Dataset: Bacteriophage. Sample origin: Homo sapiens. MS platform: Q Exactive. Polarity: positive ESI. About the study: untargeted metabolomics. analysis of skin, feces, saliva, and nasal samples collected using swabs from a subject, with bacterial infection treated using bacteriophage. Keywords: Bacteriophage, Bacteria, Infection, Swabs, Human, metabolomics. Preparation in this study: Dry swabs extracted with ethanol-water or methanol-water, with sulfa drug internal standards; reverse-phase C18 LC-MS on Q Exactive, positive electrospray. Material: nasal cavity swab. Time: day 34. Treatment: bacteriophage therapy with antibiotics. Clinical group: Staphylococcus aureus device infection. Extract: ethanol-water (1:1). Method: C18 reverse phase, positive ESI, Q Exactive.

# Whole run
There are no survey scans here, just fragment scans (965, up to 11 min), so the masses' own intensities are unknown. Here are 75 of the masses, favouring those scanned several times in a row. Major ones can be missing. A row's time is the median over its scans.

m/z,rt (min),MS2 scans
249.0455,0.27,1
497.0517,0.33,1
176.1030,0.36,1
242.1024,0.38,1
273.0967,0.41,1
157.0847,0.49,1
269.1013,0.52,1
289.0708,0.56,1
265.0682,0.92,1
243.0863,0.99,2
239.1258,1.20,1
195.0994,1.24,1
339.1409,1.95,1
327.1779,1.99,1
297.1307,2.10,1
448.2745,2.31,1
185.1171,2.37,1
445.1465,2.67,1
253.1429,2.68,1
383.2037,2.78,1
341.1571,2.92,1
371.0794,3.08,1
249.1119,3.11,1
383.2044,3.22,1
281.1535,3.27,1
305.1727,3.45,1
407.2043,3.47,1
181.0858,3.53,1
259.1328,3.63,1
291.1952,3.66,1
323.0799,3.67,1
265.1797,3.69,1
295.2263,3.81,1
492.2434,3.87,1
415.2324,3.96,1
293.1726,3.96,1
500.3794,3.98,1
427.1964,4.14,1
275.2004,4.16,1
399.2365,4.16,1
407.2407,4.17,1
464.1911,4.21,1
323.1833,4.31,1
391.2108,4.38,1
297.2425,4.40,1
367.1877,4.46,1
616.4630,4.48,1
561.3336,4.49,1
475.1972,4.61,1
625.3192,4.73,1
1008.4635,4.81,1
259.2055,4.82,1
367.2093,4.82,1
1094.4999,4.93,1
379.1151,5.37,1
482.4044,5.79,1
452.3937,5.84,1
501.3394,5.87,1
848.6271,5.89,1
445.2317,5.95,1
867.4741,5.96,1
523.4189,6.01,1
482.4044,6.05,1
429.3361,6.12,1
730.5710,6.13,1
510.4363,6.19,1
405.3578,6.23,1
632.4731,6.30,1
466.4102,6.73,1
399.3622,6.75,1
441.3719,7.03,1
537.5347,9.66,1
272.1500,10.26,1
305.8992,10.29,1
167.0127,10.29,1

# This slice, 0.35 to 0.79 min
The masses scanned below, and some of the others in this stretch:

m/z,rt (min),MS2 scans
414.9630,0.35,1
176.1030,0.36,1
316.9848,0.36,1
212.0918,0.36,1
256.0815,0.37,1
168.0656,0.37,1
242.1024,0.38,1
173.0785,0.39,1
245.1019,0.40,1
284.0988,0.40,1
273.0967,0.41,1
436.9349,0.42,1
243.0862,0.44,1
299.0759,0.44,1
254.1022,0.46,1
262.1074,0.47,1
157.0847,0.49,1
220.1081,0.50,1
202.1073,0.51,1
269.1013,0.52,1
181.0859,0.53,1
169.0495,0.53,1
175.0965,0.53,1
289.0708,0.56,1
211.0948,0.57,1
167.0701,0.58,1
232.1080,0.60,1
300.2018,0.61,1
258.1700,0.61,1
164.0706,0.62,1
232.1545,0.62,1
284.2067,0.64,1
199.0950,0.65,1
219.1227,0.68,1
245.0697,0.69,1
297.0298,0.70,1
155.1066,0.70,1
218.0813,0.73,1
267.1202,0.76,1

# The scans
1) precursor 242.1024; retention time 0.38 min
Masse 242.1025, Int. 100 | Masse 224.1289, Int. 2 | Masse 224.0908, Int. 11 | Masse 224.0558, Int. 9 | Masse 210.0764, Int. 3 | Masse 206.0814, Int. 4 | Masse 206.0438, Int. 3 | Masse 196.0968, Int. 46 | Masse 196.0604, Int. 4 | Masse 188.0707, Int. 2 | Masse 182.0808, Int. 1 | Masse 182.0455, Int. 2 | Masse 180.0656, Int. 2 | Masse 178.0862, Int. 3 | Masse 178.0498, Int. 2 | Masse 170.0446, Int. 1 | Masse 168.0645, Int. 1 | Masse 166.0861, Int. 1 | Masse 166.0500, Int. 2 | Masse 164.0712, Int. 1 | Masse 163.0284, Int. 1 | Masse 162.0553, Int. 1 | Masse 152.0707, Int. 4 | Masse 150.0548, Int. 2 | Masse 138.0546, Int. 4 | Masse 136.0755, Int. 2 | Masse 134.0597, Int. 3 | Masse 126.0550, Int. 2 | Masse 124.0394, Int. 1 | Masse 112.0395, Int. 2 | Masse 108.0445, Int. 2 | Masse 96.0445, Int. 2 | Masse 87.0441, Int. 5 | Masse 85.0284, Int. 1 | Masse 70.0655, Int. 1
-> C11H16NO5+; most likely C11H15NO5 as [M+H]+. No structure assigned. (p = 0.82).
Peak assignments: 242.1025: C11H16NO5+ (precursor); 224.0908: C11H14NO4+ loss of H2O; 210.0764: C10H12NO4+ loss of CH4O; 206.0814: C11H12NO3+ loss of 2 H2O; 196.0968: C10H14NO3+ loss of CH2O2; 196.0604: C9H10NO4+ loss of C2H6O; 188.0707: C11H10NO2+ loss of 3 H2O; 182.0455: C8H8NO4+ loss of C3H8O; 178.0862: C10H12NO2+ loss of CH2O2 + H2O; 178.0498: C9H8NO3+; 166.0500: C8H8NO3+ loss of C3H8O2; 152.0707: C8H10NO2+ loss of C3H6O3; 138.0546: C7H8NO2+ loss of C4H8O3; 134.0597: C8H8NO+ loss of C3H8O4; 126.0550: C6H8NO2+ loss of C5H8O3; 112.0395: C5H6NO2+ loss of C6H10O3; 96.0445: C5H6NO+ loss of C6H10O4; 87.0441: C4H7O2+ loss of C7H9NO3

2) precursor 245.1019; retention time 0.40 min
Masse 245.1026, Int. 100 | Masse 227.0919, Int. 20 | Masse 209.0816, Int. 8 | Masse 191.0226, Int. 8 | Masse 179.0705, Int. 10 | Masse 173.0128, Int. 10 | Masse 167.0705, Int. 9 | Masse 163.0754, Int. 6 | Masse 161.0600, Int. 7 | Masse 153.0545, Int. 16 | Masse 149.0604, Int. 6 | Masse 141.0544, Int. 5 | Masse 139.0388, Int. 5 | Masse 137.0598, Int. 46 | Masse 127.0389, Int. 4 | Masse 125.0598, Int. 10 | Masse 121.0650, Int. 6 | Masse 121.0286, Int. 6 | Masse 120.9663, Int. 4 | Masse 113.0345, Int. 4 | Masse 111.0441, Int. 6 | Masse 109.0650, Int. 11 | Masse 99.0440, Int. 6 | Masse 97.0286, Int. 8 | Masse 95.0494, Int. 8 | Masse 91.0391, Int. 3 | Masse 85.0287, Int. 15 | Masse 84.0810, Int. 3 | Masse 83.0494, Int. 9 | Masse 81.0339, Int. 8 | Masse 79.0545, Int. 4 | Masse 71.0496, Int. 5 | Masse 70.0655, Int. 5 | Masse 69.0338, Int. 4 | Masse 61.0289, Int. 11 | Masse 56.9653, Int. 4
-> Ion C11H17O6+; neutral C11H16O6, RDBE 4; structure open.
Peak assignments: 245.1026: C11H17O6+ (precursor); 227.0919: C11H15O5+ loss of H2O; 209.0816: C11H13O4+ loss of 2 H2O; 179.0705: C10H11O3+; 167.0705: C9H11O3+ loss of C2H6O3; 163.0754: C10H11O2+; 161.0600: C10H9O2+; 153.0545: C8H9O3+ loss of C3H8O3; 149.0604: C9H9O2+; 141.0544: C7H9O3+ loss of C4H8O3; 139.0388: C7H7O3+ loss of C4H10O3; 137.0598: C8H9O2+ loss of C3H8O4; 127.0389: C6H7O3+ loss of C5H10O3; 125.0598: C7H9O2+ loss of C4H8O4; 121.0650: C8H9O+ loss of C3H8O5; 121.0286: C7H5O2+; 111.0441: C6H7O2+ loss of C5H10O4; 109.0650: C7H9O+ loss of C4H8O5; 99.0440: C5H7O2+ loss of C6H10O4; 97.0286: C5H5O2+ loss of C6H12O4; 95.0494: C6H7O+ loss of C5H10O5; 91.0391: C3H7O3+ loss of C8H10O3; 85.0287: C4H5O2+ loss of C7H12O4; 83.0494: C5H7O+ loss of C6H10O5; 81.0339: C5H5O+ loss of C6H12O5; 79.0545: C6H7+ loss of C5H10O6; 71.0496: C4H7O+ loss of C7H10O5; 69.0338: C4H5O+ loss of C7H12O5; 61.0289: C2H5O2+ loss of C9H12O4

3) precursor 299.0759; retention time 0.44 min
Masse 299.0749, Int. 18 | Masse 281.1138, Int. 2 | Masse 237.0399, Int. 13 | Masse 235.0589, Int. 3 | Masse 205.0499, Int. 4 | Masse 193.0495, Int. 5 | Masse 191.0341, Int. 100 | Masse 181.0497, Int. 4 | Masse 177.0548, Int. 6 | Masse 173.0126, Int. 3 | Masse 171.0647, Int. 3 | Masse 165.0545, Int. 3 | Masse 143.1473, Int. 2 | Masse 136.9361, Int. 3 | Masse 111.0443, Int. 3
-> Best formula C13H14O8 as [M+H]+; not identified further.
Peak assignments: 299.0749: C13H15O8+ (precursor); 237.0399: C11H9O6+ loss of C2H6O2; 205.0499: C11H9O4+ loss of C2H6O4; 193.0495: C10H9O4+ loss of C3H6O4; 191.0341: C10H7O4+ loss of C3H8O4; 177.0548: C10H9O3+ loss of C3H6O5

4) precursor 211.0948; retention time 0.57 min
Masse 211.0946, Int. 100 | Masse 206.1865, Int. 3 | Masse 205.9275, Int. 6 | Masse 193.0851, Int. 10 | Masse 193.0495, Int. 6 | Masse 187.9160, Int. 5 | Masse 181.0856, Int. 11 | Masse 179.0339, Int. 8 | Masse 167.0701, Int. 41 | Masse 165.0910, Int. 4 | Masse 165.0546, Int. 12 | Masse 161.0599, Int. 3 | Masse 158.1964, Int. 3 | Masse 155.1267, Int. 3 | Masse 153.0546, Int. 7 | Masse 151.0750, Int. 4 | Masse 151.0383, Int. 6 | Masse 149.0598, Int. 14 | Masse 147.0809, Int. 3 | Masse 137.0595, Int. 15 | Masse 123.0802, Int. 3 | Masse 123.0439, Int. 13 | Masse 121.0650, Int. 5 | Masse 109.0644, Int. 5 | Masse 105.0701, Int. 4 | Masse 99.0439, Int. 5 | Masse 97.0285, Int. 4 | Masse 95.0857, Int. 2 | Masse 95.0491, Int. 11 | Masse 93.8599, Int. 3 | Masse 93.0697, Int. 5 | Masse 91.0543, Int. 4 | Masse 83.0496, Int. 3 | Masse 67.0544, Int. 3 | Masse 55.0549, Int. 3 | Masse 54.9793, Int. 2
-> Tentative composition C9H16NaO4+.

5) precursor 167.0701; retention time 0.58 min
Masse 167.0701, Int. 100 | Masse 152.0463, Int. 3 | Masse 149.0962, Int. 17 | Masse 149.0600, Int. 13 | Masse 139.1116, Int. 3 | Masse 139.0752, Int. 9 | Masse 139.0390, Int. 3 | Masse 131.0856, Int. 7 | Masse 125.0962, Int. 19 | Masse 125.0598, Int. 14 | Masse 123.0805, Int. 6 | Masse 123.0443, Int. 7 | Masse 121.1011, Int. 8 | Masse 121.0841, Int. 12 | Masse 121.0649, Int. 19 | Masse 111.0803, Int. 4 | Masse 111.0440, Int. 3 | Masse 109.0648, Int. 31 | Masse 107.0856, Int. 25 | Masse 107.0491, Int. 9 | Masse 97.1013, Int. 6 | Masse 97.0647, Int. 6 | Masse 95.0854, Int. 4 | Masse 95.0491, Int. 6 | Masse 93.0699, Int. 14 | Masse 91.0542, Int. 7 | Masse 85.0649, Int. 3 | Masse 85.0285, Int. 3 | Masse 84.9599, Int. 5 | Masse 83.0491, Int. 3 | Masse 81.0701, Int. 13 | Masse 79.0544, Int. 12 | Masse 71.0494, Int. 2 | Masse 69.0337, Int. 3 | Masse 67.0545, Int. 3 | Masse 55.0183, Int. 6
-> C9H11O3+; most likely C9H10O3 as [M+H]+. No structure assigned. (p = 0.80).
Peak assignments: 167.0701: C9H11O3+ (precursor); 149.0600: C9H9O2+ loss of H2O; 139.0752: C8H11O2+ loss of CO; 139.0390: C7H7O3+ loss of C2H4; 125.0598: C7H9O2+ loss of C2H2O; 123.0805: C8H11O+ loss of CO2; 123.0443: C7H7O2+ loss of C2H4O; 121.0649: C8H9O+ loss of CH2O2; 111.0803: C7H11O+ loss of C2O2; 111.0440: C6H7O2+ loss of C3H4O; 109.0648: C7H9O+ loss of C2H2O2; 107.0491: C7H7O+ loss of C2H4O2; 97.0647: C6H9O+ loss of C3H2O2; 95.0854: C7H11+ loss of C2O3; 95.0491: C6H7O+ loss of C3H4O2; 93.0699: C7H9+ loss of C2H2O3; 91.0542: C7H7+ loss of C2H4O3; 85.0649: C5H9O+ loss of C4H2O2; 85.0285: C4H5O2+ loss of C5H6O; 83.0491: C5H7O+ loss of C4H4O2; 81.0701: C6H9+ loss of C3H2O3; 79.0544: C6H7+ loss of C3H4O3; 71.0494: C4H7O+ loss of C5H4O2; 69.0337: C4H5O+ loss of C5H6O2; 67.0545: C5H7+ loss of C4H4O3; 55.0183: C3H3O+ loss of C6H8O2

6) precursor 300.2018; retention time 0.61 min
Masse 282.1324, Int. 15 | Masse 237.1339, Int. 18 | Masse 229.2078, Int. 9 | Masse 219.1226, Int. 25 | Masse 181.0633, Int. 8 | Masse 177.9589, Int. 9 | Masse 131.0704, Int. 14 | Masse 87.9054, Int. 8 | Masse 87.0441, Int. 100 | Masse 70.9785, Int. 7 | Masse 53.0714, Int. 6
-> [M+NH4]+ of C12H26O7; best candidate, uncertain: Hexaethylene glycol, OCCOCCOCCOCCOCCOCCO. (p = 0.59).
Structure candidates for C12H26O7 [M+NH4]+, most likely first: Hexaethylene glycol, OCCOCCOCCOCCOCCOCCO, p=0.59; none of these, p=0.41
Peak assignments: 237.1339: C10H21O6+; 219.1226: C10H19O5+; 131.0704: C6H11O3+; 87.0441: C4H7O2+

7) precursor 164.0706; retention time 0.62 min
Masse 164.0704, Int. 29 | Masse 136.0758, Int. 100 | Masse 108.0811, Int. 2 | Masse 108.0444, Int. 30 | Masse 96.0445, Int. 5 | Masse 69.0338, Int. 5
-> Composition C9H10NO2+; not identified further. (p = 0.99).
Structure candidates for C9H11NO3 [M+H-H2O]+, most likely first: 4-(2-methylidene-5-oxopyrrol-1-yl)butanoic acid, C=C1C=CC(=O)N1CCCC(=O)O, p=0.18; 4-(2-Formyl-1H-pyrrol-1-yl)butanoic acid, O=Cc1cccn1CCCC(=O)O, p=0.04; none of these, p=0.78
Peak assignments: 164.0704: C9H10NO2+ (precursor); 136.0758: C8H10NO+ loss of CO; 108.0444: C6H6NO+ loss of C3H4O; 96.0445: C5H6NO+ loss of C4H4O; 69.0338: C4H5O+ loss of C5H5NO

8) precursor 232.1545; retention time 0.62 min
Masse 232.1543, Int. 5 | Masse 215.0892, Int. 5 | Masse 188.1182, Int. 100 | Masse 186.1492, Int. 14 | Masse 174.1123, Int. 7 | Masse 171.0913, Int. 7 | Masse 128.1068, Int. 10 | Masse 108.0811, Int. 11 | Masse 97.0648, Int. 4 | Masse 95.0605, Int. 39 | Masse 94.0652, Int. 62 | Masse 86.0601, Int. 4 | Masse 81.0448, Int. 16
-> Tentative composition C11H22NO4+. Much of the strong signal is not assigned to this ion.

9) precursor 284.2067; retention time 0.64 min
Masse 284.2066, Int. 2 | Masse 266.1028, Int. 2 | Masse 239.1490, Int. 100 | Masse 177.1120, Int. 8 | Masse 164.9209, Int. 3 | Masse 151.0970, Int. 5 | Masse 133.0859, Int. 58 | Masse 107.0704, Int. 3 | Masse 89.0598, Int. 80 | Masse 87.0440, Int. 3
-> [M+NH4]+ of C12H26O6; best candidate, uncertain: 3,6,9,12,15-Pentaoxaheptadecan-1-ol, CCOCCOCCOCCOCCOCCO. (p = 0.55).
Structure candidates for C12H26O6 [M+NH4]+, most likely first: 3,6,9,12,15-Pentaoxaheptadecan-1-ol, CCOCCOCCOCCOCCOCCO, p=0.55; none of these, p=0.45
Peak assignments: 284.2066: C12H30NO6+ (precursor); 239.1490: C10H23O6+ loss of C2H7N; 151.0970: C6H15O4+ loss of C6H15NO2; 133.0859: C6H13O3+; 89.0598: C4H9O2+

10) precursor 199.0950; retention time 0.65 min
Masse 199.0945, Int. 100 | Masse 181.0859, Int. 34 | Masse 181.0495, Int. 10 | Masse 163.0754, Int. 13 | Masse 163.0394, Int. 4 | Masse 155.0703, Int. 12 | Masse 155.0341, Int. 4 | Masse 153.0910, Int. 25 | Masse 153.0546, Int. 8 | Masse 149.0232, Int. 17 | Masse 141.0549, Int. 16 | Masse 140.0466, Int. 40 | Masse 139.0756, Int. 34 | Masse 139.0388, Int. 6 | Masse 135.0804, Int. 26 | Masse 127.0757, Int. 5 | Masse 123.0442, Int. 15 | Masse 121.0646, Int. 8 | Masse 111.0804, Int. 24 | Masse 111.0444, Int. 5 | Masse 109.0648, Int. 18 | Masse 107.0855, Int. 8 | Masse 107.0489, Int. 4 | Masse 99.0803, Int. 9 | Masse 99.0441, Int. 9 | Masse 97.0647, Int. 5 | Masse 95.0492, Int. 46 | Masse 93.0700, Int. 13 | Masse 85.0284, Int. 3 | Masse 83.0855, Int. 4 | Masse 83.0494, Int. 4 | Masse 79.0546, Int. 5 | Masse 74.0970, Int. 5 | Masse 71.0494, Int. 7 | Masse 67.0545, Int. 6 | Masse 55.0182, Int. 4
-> Small ions: 155.0703 C8H11O3+, 155.0341 C7H7O4+, 153.0546 C8H9O3+, 141.0549 C7H9O3+, 139.0756 C8H11O2+, 139.0388 C7H7O3+, 135.0804 C9H11O+, 127.0757 C7H11O2+, 123.0442 C7H7O2+, 121.0646 C8H9O+, 111.0804 C7H11O+, 111.0444 C6H7O2+, 109.0648 C7H9O+, 107.0855 C8H11+, 107.0489 C7H7O+, 99.0803 C6H11O+, 99.0441 C5H7O2+, 97.0647 C6H9O+, 95.0492 C6H7O+, 93.0700 C7H9+, 85.0284 C4H5O2+, 83.0855 C6H11+, 83.0494 C5H7O+, 79.0546 C6H7+, 71.0494 C4H7O+, 67.0545 C5H7+, 55.0182 C3H3O+. No confident formula. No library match.

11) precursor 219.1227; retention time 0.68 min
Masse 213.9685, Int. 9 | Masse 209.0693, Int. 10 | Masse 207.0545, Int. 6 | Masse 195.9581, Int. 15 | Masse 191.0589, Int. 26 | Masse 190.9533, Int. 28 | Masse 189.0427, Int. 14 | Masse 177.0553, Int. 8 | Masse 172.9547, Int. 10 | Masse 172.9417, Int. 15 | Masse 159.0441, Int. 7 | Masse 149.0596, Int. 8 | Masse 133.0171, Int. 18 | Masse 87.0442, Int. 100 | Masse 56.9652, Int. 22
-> Tentative composition C10H19O5+. Much of the strong signal is not assigned to this ion.

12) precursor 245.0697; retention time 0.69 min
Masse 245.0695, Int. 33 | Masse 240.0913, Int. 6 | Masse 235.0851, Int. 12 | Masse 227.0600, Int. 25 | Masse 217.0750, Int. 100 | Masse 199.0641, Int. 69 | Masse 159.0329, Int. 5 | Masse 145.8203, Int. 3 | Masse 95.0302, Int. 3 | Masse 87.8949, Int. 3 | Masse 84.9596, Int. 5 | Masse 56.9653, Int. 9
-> Reads as metal adduct ion. (p = 0.85)

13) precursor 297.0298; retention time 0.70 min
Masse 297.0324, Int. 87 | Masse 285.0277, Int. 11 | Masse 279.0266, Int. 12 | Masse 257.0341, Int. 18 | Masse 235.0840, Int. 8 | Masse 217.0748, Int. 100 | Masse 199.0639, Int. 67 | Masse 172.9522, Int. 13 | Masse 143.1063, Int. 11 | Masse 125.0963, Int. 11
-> No confident formula. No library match.

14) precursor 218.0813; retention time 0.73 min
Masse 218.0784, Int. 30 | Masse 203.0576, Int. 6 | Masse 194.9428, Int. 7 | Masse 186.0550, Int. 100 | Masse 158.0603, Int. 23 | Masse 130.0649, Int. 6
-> C12H12NO3+; most likely C12H11NO3 as [M+H]+. No structure assigned. (p = 0.87).
Peak assignments: 186.0550: C11H8NO2+ loss of CH4O; 158.0603: C10H8NO+ loss of C2H4O2; 130.0649: C9H8N+ loss of C3H4O3

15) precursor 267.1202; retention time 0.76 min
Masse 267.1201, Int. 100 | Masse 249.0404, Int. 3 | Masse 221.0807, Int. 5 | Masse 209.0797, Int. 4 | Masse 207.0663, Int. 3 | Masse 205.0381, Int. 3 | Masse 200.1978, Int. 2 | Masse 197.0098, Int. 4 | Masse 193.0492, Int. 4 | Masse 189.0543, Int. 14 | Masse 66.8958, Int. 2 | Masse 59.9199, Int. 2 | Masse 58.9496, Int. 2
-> Tentative composition C12H20NaO5+. A better scan would help confirm this.

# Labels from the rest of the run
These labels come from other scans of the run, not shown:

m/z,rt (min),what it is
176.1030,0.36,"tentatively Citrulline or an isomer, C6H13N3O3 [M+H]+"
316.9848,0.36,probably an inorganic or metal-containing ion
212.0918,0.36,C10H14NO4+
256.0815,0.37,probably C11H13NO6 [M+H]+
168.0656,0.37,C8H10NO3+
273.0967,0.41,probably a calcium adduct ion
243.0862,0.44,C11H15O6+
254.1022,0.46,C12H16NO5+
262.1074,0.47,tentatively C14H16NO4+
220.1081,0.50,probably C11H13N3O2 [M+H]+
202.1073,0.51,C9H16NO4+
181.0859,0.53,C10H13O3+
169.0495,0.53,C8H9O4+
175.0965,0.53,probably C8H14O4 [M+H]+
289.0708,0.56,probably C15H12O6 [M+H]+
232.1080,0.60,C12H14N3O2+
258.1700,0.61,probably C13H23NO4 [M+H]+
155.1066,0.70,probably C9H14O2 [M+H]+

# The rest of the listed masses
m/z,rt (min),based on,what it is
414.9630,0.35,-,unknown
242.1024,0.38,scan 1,probably C11H15NO5 [M+H]+
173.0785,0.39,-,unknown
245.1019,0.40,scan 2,C11H17O6+
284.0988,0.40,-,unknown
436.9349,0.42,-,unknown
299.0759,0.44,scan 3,probably C13H14O8 [M+H]+
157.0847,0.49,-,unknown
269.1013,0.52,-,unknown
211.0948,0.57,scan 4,tentatively C9H16NaO4+
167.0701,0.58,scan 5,probably C9H10O3 [M+H]+
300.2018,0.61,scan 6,"tentatively Hexaethylene glycol, C12H26O7 [M+NH4]+, usually a lab contaminant"
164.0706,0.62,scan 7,C9H10NO2+
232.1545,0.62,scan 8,tentatively C11H22NO4+ (the spectrum may be mixed)
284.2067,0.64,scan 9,"tentatively 3,6,9,12,15-Pentaoxaheptadecan-1-ol, C12H26O6 [M+NH4]+, usually a lab contaminant"
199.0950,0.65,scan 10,unknown
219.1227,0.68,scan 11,tentatively C10H19O5+ (the spectrum may be mixed)
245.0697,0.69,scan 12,probably a metal adduct ion
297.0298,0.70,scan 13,unknown
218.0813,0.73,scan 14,probably C12H11NO3 [M+H]+
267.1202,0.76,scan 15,tentatively C12H20NaO5+